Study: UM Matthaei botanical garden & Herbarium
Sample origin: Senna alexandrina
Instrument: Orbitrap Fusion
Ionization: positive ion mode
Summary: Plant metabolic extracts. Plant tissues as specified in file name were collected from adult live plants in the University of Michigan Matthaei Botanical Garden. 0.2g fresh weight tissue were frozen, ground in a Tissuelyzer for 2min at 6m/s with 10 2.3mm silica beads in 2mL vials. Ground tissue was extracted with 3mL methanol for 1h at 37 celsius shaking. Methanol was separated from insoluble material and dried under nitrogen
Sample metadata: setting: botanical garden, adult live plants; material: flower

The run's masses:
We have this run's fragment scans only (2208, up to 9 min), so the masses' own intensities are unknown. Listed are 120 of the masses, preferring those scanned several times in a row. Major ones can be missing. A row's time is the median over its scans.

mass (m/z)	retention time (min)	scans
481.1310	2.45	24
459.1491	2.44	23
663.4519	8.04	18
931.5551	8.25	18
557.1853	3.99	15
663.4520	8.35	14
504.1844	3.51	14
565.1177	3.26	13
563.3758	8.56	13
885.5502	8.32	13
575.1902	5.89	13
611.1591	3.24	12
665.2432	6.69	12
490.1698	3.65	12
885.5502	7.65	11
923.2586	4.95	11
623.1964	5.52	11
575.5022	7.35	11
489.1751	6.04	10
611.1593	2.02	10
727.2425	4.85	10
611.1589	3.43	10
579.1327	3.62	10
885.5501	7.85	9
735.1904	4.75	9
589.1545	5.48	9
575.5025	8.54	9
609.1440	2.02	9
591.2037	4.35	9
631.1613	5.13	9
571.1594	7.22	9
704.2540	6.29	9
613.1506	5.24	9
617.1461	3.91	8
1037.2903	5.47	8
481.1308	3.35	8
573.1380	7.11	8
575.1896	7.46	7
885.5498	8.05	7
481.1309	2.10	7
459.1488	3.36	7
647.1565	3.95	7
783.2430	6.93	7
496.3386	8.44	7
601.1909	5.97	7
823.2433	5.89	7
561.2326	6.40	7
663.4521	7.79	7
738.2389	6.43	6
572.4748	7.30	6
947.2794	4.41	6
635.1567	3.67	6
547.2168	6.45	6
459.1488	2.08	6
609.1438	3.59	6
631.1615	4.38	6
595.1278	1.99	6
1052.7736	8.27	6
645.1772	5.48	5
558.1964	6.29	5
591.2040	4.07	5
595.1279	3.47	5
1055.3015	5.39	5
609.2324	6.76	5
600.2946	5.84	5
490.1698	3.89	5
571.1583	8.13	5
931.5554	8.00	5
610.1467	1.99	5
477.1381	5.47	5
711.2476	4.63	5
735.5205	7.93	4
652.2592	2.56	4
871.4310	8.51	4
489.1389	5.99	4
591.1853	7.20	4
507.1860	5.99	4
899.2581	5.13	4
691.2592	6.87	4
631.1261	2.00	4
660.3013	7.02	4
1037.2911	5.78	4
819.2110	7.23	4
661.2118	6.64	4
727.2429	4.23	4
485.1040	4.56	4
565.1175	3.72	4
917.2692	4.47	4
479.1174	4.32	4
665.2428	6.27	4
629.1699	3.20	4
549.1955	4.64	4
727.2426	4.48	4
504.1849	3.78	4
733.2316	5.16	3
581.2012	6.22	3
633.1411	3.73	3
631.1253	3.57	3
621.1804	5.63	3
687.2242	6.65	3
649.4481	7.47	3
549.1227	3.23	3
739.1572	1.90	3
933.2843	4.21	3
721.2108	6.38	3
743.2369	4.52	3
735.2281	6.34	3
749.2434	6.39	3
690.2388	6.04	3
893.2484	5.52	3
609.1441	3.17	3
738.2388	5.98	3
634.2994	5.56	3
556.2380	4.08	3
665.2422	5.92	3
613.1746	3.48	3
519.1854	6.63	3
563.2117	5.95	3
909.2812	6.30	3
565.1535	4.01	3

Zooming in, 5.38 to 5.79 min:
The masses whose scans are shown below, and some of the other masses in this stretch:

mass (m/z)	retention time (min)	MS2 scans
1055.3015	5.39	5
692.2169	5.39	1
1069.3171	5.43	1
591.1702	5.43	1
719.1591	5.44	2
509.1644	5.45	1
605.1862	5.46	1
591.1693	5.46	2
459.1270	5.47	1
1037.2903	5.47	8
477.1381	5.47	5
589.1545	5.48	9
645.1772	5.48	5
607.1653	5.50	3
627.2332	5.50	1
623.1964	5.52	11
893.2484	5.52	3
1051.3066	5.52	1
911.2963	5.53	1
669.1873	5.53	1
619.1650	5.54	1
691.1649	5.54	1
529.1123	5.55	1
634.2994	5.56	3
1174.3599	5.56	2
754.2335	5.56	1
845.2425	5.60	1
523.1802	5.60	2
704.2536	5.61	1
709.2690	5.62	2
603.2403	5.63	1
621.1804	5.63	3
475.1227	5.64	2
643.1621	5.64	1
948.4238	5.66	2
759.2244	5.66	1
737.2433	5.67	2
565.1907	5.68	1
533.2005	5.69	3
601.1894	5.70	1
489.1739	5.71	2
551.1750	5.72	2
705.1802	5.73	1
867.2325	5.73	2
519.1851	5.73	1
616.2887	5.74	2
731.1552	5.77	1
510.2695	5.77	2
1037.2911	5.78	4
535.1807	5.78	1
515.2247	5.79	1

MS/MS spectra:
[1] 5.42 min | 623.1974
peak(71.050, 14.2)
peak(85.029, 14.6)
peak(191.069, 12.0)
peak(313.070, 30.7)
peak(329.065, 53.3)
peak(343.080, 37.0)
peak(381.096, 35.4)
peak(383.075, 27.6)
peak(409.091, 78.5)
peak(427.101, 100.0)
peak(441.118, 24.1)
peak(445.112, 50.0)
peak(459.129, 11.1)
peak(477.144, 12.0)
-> Likely formula C29H34O15 ([M+H]+, ion C29H35O15+).
Fragment ions: 71.050 C4H7O+; 85.029 C4H5O2+; 191.069 C11H11O3+; 313.070 C17H13O6+; 329.065 C17H13O7+; 343.080 C18H15O7+; 381.096 C21H17O7+; 383.075 C20H15O8+; 427.101 C22H19O9+; 441.118 C23H21O9+; 445.112 C22H21O10+; 459.129 C23H23O10+

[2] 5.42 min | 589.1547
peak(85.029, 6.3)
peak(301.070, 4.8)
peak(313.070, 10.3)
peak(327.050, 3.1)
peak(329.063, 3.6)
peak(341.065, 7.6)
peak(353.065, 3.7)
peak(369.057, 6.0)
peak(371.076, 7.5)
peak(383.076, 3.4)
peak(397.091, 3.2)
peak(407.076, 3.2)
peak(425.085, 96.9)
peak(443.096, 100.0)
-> Likely formula C28H28O14 ([M+H]+, ion C28H29O14+). Class: Flavonoids.
Fragment ions: 85.029 C4H5O2+; 301.070 C16H13O6+; 313.070 C17H13O6+; 341.065 C18H13O7+; 371.076 C19H15O8+; 425.085 C22H17O9+; 443.096 C22H19O10+

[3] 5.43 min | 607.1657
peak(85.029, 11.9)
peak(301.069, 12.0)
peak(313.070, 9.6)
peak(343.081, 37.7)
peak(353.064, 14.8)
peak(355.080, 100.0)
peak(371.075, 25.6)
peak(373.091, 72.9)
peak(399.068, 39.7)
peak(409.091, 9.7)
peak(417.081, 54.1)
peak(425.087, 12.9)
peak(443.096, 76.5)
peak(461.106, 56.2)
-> Likely formula C28H30O15 ([M+H]+, ion C28H31O15+).
Fragment ions: 85.029 C4H5O2+; 301.069 C16H13O6+; 313.070 C17H13O6+; 343.081 C18H15O7+; 355.080 C19H15O7+; 371.075 C19H15O8+; 373.091 C19H17O8+; 409.091 C22H17O8+; 417.081 C20H17O10+; 425.087 C22H17O9+; 443.096 C22H19O10+; 461.106 C22H21O11+

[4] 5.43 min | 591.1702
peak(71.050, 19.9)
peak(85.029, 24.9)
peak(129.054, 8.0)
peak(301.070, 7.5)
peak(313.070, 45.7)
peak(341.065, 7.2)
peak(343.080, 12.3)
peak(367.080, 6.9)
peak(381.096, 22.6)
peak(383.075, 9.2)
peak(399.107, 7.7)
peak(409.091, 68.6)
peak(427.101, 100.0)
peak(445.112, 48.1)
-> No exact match. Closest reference: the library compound, CC1OC(c2c(O)cc3oc(-c4ccc(O)cc4)cc(=O)c3c2O)C(OC2OC(C)C(O)C(O)C2O)C(O)C1=O ([M+H]+ 561.1603), shifted by +30.0106 (+CH2O). So [M+H]+ of C28H30O14. The link is tentative.
Fragment ions: 71.050 C4H7O+; 85.029 C4H5O2+; 129.054 C6H9O3+; 301.070 C16H13O6+; 313.070 C17H13O6+; 341.065 C18H13O7+; 343.080 C18H15O7+; 381.096 C21H17O7+; 383.075 C20H15O8+; 399.107 C21H19O8+; 409.091 C22H17O8+; 427.101 C22H19O9+; 445.112 C22H21O10+

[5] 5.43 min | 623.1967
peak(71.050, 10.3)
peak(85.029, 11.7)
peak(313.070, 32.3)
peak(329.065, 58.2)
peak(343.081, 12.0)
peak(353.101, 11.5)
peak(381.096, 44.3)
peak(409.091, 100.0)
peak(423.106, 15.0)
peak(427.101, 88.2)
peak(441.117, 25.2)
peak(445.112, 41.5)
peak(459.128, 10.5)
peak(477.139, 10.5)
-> Likely formula C29H34O15 ([M+H]+, ion C29H35O15+).
Fragment ions: 71.050 C4H7O+; 85.029 C4H5O2+; 313.070 C17H13O6+; 329.065 C17H13O7+; 343.081 C18H15O7+; 353.101 C20H17O6+; 381.096 C21H17O7+; 427.101 C22H19O9+; 441.117 C23H21O9+; 445.112 C22H21O10+; 459.128 C23H23O10+; 477.139 C23H25O11+

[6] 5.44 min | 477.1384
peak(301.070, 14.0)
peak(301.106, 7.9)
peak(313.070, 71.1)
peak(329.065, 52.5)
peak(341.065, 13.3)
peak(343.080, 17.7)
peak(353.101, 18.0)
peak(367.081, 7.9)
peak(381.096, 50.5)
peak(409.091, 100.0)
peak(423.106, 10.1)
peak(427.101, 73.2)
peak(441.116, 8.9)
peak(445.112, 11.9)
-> Likely formula C23H24O11 ([M+H]+, ion C23H25O11+).
Fragment ions: 301.070 C16H13O6+; 301.106 C17H17O5+; 313.070 C17H13O6+; 329.065 C17H13O7+; 341.065 C18H13O7+; 343.080 C18H15O7+; 353.101 C20H17O6+; 367.081 C20H15O7+; 381.096 C21H17O7+; 409.091 C22H17O8+; 423.106 C23H19O8+ loss of 3 H2O; 427.101 C22H19O9+; 441.116 C23H21O9+ loss of 2 H2O; 445.112 C22H21O10+ loss of CH4O

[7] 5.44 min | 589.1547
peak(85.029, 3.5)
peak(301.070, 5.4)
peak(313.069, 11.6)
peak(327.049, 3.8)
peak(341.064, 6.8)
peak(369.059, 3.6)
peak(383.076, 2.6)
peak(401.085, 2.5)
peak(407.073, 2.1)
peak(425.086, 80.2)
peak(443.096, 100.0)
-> Likely formula C28H28O14 ([M+H]+, ion C28H29O14+).
Fragment ions: 301.070 C16H13O6+; 313.069 C17H13O6+; 341.064 C18H13O7+; 425.086 C22H17O9+; 443.096 C22H19O10+

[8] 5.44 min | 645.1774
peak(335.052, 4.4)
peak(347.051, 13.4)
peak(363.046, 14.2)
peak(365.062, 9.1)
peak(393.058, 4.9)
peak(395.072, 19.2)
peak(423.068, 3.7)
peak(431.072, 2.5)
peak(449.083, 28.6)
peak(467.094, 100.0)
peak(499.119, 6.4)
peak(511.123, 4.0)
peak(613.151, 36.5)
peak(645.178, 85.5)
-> Appears at about the same time as scan 1, and the two masses fit one molecule, C29H34O15, as [M+H]+ there and [M+Na]+ here. The ion is then C29H34NaO15+.
Fragment ions: 335.052 C17H12NaO6+; 347.051 C18H12NaO6+; 363.046 C18H12NaO7+; 365.062 C18H14NaO7+; 393.058 C19H14NaO8+; 395.072 C19H16NaO8+; 449.083 C22H18NaO9+; 467.094 C22H20NaO10+; 499.119 C23H24NaO11+; 613.151 C28H30NaO14+ loss of CH4O; 645.178 C29H34NaO15+ (precursor)

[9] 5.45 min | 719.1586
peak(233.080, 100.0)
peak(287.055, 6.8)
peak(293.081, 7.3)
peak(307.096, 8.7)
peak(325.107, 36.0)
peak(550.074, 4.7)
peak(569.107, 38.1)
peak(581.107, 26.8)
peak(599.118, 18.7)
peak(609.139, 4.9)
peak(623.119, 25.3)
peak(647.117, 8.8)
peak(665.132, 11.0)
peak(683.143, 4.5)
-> Tentative composition C36H31O16+.
Fragment ions: 233.080 C13H13O4+; 287.055 C15H11O6+; 293.081 C18H13O4+; 307.096 C19H15O4+; 325.107 C19H17O5+; 569.107 C31H21O11+; 581.107 C32H21O11+; 599.118 C32H23O12+; 609.139 C34H25O11+; 623.119 C34H23O12+; 647.117 C36H23O12+; 665.132 C36H25O13+ loss of 3 H2O; 683.143 C36H27O14+ loss of 2 H2O

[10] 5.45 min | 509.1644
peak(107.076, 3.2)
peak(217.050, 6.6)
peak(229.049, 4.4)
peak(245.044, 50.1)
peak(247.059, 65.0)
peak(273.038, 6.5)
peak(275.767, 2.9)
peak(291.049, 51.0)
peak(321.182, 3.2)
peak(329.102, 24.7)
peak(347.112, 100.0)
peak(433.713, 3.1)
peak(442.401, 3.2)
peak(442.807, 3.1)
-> Tentative composition C22H30NaO12+. A better scan would help confirm this.
Fragment ions: 217.050 C12H9O4+; 229.049 C13H9O4+; 245.044 C13H9O5+; 247.059 C13H11O5+; 347.112 C16H20NaO7+

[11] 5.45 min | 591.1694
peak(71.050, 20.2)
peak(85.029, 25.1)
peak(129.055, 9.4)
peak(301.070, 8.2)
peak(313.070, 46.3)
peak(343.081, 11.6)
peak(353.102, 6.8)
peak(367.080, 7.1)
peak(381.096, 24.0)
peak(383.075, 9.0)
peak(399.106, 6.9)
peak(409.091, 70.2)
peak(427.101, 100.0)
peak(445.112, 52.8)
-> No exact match. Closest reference: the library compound, CC1OC(c2c(O)cc3oc(-c4ccc(O)cc4)cc(=O)c3c2O)C(OC2OC(C)C(O)C(O)C2O)C(O)C1=O ([M+H]+ 561.1603), shifted by +30.0106 (+CH2O). Formula C28H30O14, [M+H]+. The scaffold is a hypothesis.
Fragment ions: 71.050 C4H7O+; 85.029 C4H5O2+; 129.055 C6H9O3+; 301.070 C16H13O6+; 313.070 C17H13O6+; 343.081 C18H15O7+; 353.102 C20H17O6+; 381.096 C21H17O7+; 383.075 C20H15O8+; 399.106 C21H19O8+; 409.091 C22H17O8+; 427.101 C22H19O9+; 445.112 C22H21O10+

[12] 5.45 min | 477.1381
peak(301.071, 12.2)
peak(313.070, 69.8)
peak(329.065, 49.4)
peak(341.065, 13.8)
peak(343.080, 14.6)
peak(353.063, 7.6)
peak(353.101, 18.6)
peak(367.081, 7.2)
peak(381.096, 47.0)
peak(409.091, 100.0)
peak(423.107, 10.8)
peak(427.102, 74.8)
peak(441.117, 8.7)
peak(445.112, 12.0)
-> Likely formula C23H24O11 ([M+H]+, ion C23H25O11+). Class: Flavonoids.
Fragment ions: 301.071 C16H13O6+; 313.070 C17H13O6+; 329.065 C17H13O7+; 341.065 C18H13O7+; 343.080 C18H15O7+; 353.101 C20H17O6+; 367.081 C20H15O7+; 381.096 C21H17O7+; 409.091 C22H17O8+; 423.107 C23H19O8+ loss of 3 H2O; 427.102 C22H19O9+; 441.117 C23H21O9+ loss of 2 H2O; 445.112 C22H21O10+ loss of CH4O

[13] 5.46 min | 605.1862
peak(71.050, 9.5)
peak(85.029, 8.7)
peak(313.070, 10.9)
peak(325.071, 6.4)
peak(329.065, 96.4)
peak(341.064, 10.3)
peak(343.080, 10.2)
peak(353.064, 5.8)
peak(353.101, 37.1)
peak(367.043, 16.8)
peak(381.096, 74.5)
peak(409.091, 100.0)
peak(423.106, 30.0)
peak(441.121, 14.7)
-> Comes out with scan 1, and the two masses fit one molecule, C29H34O15, as [M+H]+ there and [M+H-H2O]+ here. That would make the ion C29H33O14+.
Fragment ions: 71.050 C4H7O+; 85.029 C4H5O2+; 313.070 C17H13O6+; 325.071 C18H13O6+; 329.065 C17H13O7+; 341.064 C18H13O7+; 343.080 C18H15O7+; 353.101 C20H17O6+; 367.043 C19H11O8+; 381.096 C21H17O7+; 409.091 C22H17O8+; 423.106 C23H19O8+

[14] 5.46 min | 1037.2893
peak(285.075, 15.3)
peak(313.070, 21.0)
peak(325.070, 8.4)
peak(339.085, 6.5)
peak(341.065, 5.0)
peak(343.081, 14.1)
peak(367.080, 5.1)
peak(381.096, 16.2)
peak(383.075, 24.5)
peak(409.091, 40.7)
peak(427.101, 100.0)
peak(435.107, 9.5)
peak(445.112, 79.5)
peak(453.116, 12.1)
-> Tentative composition C50H53O24+.
Fragment ions: 285.075 C16H13O5+; 313.070 C17H13O6+; 325.070 C18H13O6+; 341.065 C18H13O7+; 343.081 C18H15O7+; 367.080 C20H15O7+; 381.096 C21H17O7+; 383.075 C20H15O8+; 409.091 C22H17O8+; 427.101 C22H19O9+; 435.107 C24H19O8+; 445.112 C22H21O10+

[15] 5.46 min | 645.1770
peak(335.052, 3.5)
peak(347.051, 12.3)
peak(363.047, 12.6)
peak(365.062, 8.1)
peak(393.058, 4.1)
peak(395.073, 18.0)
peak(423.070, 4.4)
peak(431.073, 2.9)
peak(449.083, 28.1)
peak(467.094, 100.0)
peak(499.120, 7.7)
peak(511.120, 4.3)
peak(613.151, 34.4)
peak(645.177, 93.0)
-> Appears at about the same time as scan 1, and the two masses fit one molecule, C29H34O15, as [M+H]+ there and [M+Na]+ here. So this ion is probably C29H34NaO15+.
Fragment ions: 363.047 C18H12NaO7+; 365.062 C18H14NaO7+; 393.058 C19H14NaO8+; 395.073 C19H16NaO8+; 423.070 C20H16NaO9+; 449.083 C22H18NaO9+; 467.094 C22H20NaO10+; 499.120 C23H24NaO11+; 511.120 C24H24NaO11+; 613.151 C28H30NaO14+ loss of CH4O; 645.177 C29H34NaO15+ (precursor)

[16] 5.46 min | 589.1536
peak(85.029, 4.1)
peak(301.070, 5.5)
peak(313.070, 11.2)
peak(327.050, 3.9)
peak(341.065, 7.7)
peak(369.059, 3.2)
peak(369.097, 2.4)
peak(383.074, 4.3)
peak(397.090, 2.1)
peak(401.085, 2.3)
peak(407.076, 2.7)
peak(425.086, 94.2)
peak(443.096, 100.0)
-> Likely formula C28H28O14 ([M+H]+, ion C28H29O14+).
Fragment ions: 85.029 C4H5O2+; 301.070 C16H13O6+; 313.070 C17H13O6+; 341.065 C18H13O7+; 425.086 C22H17O9+; 443.096 C22H19O10+

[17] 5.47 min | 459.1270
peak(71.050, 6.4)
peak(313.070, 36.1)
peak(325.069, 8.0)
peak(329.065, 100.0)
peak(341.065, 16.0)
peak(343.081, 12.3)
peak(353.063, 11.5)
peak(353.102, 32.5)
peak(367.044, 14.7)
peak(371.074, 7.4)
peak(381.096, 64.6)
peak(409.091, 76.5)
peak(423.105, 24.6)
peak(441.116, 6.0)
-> Elutes with scan 6, and together they fit one molecule, C23H24O11, as [M+H]+ there and [M+H-H2O]+ here. The ion is then C23H23O10+.
Fragment ions: 71.050 C4H7O+; 313.070 C17H13O6+; 325.069 C18H13O6+; 329.065 C17H13O7+; 341.065 C18H13O7+; 343.081 C18H15O7+; 353.102 C20H17O6+; 381.096 C21H17O7+ loss of C2H6O3; 409.091 C22H17O8+; 441.116 C23H21O9+ loss of H2O

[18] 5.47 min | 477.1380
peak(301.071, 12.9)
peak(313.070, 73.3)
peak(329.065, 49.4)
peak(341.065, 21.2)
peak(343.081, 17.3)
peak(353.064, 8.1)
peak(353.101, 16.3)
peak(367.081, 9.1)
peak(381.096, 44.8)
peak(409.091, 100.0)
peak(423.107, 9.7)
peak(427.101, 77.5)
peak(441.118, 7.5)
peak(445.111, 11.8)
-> Likely formula C23H24O11 ([M+H]+, ion C23H25O11+).
Fragment ions: 301.071 C16H13O6+; 313.070 C17H13O6+; 329.065 C17H13O7+; 341.065 C18H13O7+; 343.081 C18H15O7+; 353.101 C20H17O6+; 367.081 C20H15O7+; 381.096 C21H17O7+; 409.091 C22H17O8+; 423.107 C23H19O8+ loss of 3 H2O; 427.101 C22H19O9+; 441.118 C23H21O9+ loss of 2 H2O; 445.111 C22H21O10+ loss of CH4O

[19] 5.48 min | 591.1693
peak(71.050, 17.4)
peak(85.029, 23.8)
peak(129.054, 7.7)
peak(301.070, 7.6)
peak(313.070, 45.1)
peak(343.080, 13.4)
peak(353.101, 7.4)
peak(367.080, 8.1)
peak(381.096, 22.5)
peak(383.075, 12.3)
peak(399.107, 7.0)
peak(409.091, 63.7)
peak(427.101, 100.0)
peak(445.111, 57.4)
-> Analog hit: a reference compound | CC1OC(c2c(O)cc3oc(-c4ccc(O)cc4)cc(=O)c3c2O)C(OC2OC(C)C(O)C(O)C2O)C(O)C1=O | [M+H]+ | delta +30.0106 | +CH2O. So [M+H]+ of C28H30O14. The link is tentative.
Fragment ions: 71.050 C4H7O+; 85.029 C4H5O2+; 129.054 C6H9O3+; 301.070 C16H13O6+; 313.070 C17H13O6+; 343.080 C18H15O7+; 353.101 C20H17O6+; 381.096 C21H17O7+; 383.075 C20H15O8+; 399.107 C21H19O8+; 409.091 C22H17O8+; 427.101 C22H19O9+; 445.111 C22H21O10+

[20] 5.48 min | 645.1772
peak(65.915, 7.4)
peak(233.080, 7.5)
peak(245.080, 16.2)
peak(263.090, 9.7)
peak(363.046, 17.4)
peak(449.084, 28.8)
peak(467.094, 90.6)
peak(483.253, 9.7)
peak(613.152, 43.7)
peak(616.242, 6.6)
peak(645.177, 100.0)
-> Comes out with scan 1, and the two masses fit one molecule, C29H34O15, as [M+H]+ there and [M+Na]+ here. That would make the ion C29H34NaO15+.
Fragment ions: 245.080 C14H13O4+; 263.090 C12H16NaO5+; 363.046 C18H12NaO7+; 449.084 C22H18NaO9+; 467.094 C22H20NaO10+; 613.152 C28H30NaO14+ loss of CH4O; 645.177 C29H34NaO15+ (precursor)

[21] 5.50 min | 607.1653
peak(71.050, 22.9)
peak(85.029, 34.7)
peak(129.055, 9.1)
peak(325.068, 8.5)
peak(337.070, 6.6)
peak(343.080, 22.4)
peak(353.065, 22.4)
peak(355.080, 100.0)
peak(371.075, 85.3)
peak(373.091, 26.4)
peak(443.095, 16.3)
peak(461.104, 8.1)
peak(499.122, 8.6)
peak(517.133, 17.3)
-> Likely formula C28H30O15 ([M+H]+, ion C28H31O15+). Class: Flavonoids.
Fragment ions: 71.050 C4H7O+; 85.029 C4H5O2+; 129.055 C6H9O3+; 337.070 C19H13O6+; 343.080 C18H15O7+; 353.065 C19H13O7+; 355.080 C19H15O7+; 371.075 C19H15O8+; 373.091 C19H17O8+; 499.122 C25H23O11+; 517.133 C25H25O12+ loss of C3H6O3

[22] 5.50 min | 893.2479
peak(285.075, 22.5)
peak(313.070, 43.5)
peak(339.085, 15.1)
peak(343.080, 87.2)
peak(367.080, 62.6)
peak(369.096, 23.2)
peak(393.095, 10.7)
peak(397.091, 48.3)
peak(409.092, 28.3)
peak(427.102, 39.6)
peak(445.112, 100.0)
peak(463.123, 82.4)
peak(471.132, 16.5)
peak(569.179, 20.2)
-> Formula: undetermined. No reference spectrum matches.

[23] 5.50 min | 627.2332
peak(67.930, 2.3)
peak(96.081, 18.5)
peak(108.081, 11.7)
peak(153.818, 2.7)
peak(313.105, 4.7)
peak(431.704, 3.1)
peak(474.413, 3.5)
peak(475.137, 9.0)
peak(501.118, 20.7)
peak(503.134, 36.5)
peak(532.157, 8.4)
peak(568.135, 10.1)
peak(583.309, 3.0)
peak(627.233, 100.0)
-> Formula only (level 4): C33H33F3N2O7, [M+H]+.
Fragment ions: 96.081 C6H10N+; 108.081 C7H10N+; 501.118 C26H20F3O7+; 503.134 C26H22F3O7+; 627.233 C33H34F3N2O7+ (precursor)

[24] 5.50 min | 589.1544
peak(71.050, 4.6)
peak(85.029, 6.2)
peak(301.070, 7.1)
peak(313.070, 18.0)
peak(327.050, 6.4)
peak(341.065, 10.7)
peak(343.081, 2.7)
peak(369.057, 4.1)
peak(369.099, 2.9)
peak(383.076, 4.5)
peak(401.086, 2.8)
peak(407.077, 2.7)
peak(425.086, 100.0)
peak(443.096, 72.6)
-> Likely formula C28H28O14 ([M+H]+, ion C28H29O14+).
Fragment ions: 71.050 C4H7O+; 85.029 C4H5O2+; 301.070 C16H13O6+; 313.070 C17H13O6+; 327.050 C17H11O7+; 341.065 C18H13O7+; 383.076 C20H15O8+; 425.086 C22H17O9+; 443.096 C22H19O10+

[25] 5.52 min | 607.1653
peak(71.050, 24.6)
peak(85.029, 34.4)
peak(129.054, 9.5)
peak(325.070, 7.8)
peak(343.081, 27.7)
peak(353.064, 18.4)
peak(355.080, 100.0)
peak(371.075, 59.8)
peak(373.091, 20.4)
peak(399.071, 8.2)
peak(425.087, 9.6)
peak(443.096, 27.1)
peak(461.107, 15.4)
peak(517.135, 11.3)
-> Likely formula C28H30O15 ([M+H]+, ion C28H31O15+).
Fragment ions: 71.050 C4H7O+; 85.029 C4H5O2+; 129.054 C6H9O3+; 325.070 C18H13O6+; 343.081 C18H15O7+; 353.064 C19H13O7+; 355.080 C19H15O7+; 371.075 C19H15O8+; 373.091 C19H17O8+; 399.071 C20H15O9+; 425.087 C22H17O9+; 443.096 C22H19O10+; 461.107 C22H21O11+; 517.135 C25H25O12+ loss of C3H6O3

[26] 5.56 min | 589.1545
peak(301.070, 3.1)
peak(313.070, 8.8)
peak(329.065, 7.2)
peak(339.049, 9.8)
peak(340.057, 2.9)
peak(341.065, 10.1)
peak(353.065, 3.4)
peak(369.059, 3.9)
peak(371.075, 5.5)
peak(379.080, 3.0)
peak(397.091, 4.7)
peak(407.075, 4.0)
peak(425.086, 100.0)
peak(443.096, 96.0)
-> Likely formula C28H28O14 ([M+H]+, ion C28H29O14+).
Fragment ions: 313.070 C17H13O6+; 329.065 C17H13O7+; 339.049 C18H11O7+; 341.065 C18H13O7+; 371.075 C19H15O8+; 397.091 C21H17O8+; 425.086 C22H17O9+; 443.096 C22H19O10+

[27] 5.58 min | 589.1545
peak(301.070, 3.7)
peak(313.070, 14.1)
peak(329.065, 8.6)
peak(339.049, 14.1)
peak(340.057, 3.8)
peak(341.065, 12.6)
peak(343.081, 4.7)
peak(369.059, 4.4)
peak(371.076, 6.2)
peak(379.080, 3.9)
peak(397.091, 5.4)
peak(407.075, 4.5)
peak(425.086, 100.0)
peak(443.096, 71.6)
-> Likely formula C28H28O14 ([M+H]+, ion C28H29O14+). Class: Flavonoids.
Fragment ions: 313.070 C17H13O6+; 329.065 C17H13O7+; 339.049 C18H11O7+; 341.065 C18H13O7+; 343.081 C18H15O7+; 369.059 C19H13O8+; 371.076 C19H15O8+; 397.091 C21H17O8+; 407.075 C22H15O8+; 425.086 C22H17O9+; 443.096 C22H19O10+

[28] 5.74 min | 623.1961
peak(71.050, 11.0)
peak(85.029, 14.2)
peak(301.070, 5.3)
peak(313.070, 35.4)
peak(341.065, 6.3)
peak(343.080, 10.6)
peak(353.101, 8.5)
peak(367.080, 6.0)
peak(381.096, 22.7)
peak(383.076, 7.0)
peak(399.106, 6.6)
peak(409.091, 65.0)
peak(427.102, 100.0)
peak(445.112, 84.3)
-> Likely formula C29H34O15 ([M+H]+, ion C29H35O15+). Class: Flavonoids.
Fragment ions: 71.050 C4H7O+; 85.029 C4H5O2+; 301.070 C16H13O6+; 313.070 C17H13O6+; 341.065 C18H13O7+; 343.080 C18H15O7+; 353.101 C20H17O6+; 381.096 C21H17O7+; 383.076 C20H15O8+; 399.106 C21H19O8+; 427.102 C22H19O9+; 445.112 C22H21O10+

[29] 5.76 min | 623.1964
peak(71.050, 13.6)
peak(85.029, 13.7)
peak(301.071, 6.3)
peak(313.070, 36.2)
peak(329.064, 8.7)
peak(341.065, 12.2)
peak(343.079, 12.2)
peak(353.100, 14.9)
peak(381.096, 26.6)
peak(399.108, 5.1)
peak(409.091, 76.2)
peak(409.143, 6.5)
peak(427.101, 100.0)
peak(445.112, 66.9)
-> Likely formula C29H34O15 ([M+H]+, ion C29H35O15+).
Fragment ions: 71.050 C4H7O+; 85.029 C4H5O2+; 301.071 C16H13O6+; 313.070 C17H13O6+; 341.065 C18H13O7+; 381.096 C21H17O7+; 399.108 C21H19O8+; 409.143 C27H21O4+; 427.101 C22H19O9+; 445.112 C22H21O10+

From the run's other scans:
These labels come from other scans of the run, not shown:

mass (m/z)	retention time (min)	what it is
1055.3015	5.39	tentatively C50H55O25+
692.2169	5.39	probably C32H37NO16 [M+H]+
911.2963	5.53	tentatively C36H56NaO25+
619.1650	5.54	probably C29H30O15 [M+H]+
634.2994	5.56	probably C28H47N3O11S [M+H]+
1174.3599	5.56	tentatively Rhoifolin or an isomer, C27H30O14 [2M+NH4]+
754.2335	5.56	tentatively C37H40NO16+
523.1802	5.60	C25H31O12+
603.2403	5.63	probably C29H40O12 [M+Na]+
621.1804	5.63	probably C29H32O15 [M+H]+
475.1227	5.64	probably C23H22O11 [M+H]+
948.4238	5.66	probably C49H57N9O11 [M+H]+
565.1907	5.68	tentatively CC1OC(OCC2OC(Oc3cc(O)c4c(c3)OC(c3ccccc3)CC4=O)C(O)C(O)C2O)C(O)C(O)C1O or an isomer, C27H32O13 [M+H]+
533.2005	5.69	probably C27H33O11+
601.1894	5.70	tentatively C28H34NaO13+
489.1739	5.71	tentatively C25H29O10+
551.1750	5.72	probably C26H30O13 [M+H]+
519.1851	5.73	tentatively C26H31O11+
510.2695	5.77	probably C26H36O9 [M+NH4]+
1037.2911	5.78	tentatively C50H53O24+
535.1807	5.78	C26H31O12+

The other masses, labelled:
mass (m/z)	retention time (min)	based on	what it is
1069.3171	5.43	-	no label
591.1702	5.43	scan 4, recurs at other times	probably C28H30O14 [M+H]+ (perhaps background, or a peak's tail)
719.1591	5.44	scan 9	tentatively C36H31O16+
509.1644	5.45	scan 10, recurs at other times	tentatively C22H30NaO12+ (perhaps background, or a peak's tail)
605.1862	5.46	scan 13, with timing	probably [M+H-H2O]+ of the molecule that gives 623.1964 (C29H34O15)
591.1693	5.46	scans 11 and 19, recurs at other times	probably C28H30O14 [M+H]+ (perhaps background, or a peak's tail)
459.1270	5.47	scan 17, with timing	probably [M+H-H2O]+ of the molecule that gives 477.1381 (C23H24O11)
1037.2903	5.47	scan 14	tentatively C50H53O24+
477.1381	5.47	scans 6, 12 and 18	probably C23H24O11 [M+H]+
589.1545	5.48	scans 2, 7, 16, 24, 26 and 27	probably C28H28O14 [M+H]+
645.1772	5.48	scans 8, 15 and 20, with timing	probably [M+Na]+ of the molecule that gives 623.1964 (C29H34O15)
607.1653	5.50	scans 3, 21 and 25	probably C28H30O15 [M+H]+
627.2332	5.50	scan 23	probably C33H33F3N2O7 [M+H]+
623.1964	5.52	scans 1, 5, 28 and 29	probably C29H34O15 [M+H]+
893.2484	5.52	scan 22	no label
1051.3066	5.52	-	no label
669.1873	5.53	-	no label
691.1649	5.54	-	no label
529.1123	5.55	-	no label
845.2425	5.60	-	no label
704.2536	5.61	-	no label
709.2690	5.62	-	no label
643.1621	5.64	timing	probably [M+Na]+ of the molecule that gives 621.1804 (C29H32O15)
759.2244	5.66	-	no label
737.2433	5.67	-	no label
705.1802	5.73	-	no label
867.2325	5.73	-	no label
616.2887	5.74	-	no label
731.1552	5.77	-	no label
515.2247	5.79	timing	probably [M+Na]+ of the molecule that gives 510.2695 (C26H36O9)

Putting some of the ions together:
- At 5.47 min, 2 masses probably come from one molecule, C23H24O11: 477.1381 [M+H]+ and 459.1270 [M+H-H2O]+.
- At 5.52 min, 3 masses probably come from one molecule, C29H34O15: 623.1964 [M+H]+, 645.1772 [M+Na]+ and 605.1862 [M+H-H2O]+.
- At 5.63 min, 2 masses probably come from one molecule, C29H32O15: 621.1804 [M+H]+ and 643.1621 [M+Na]+.
- At 5.77 min, 2 masses probably come from one molecule, C26H36O9: 510.2695 [M+NH4]+ and 515.2247 [M+Na]+.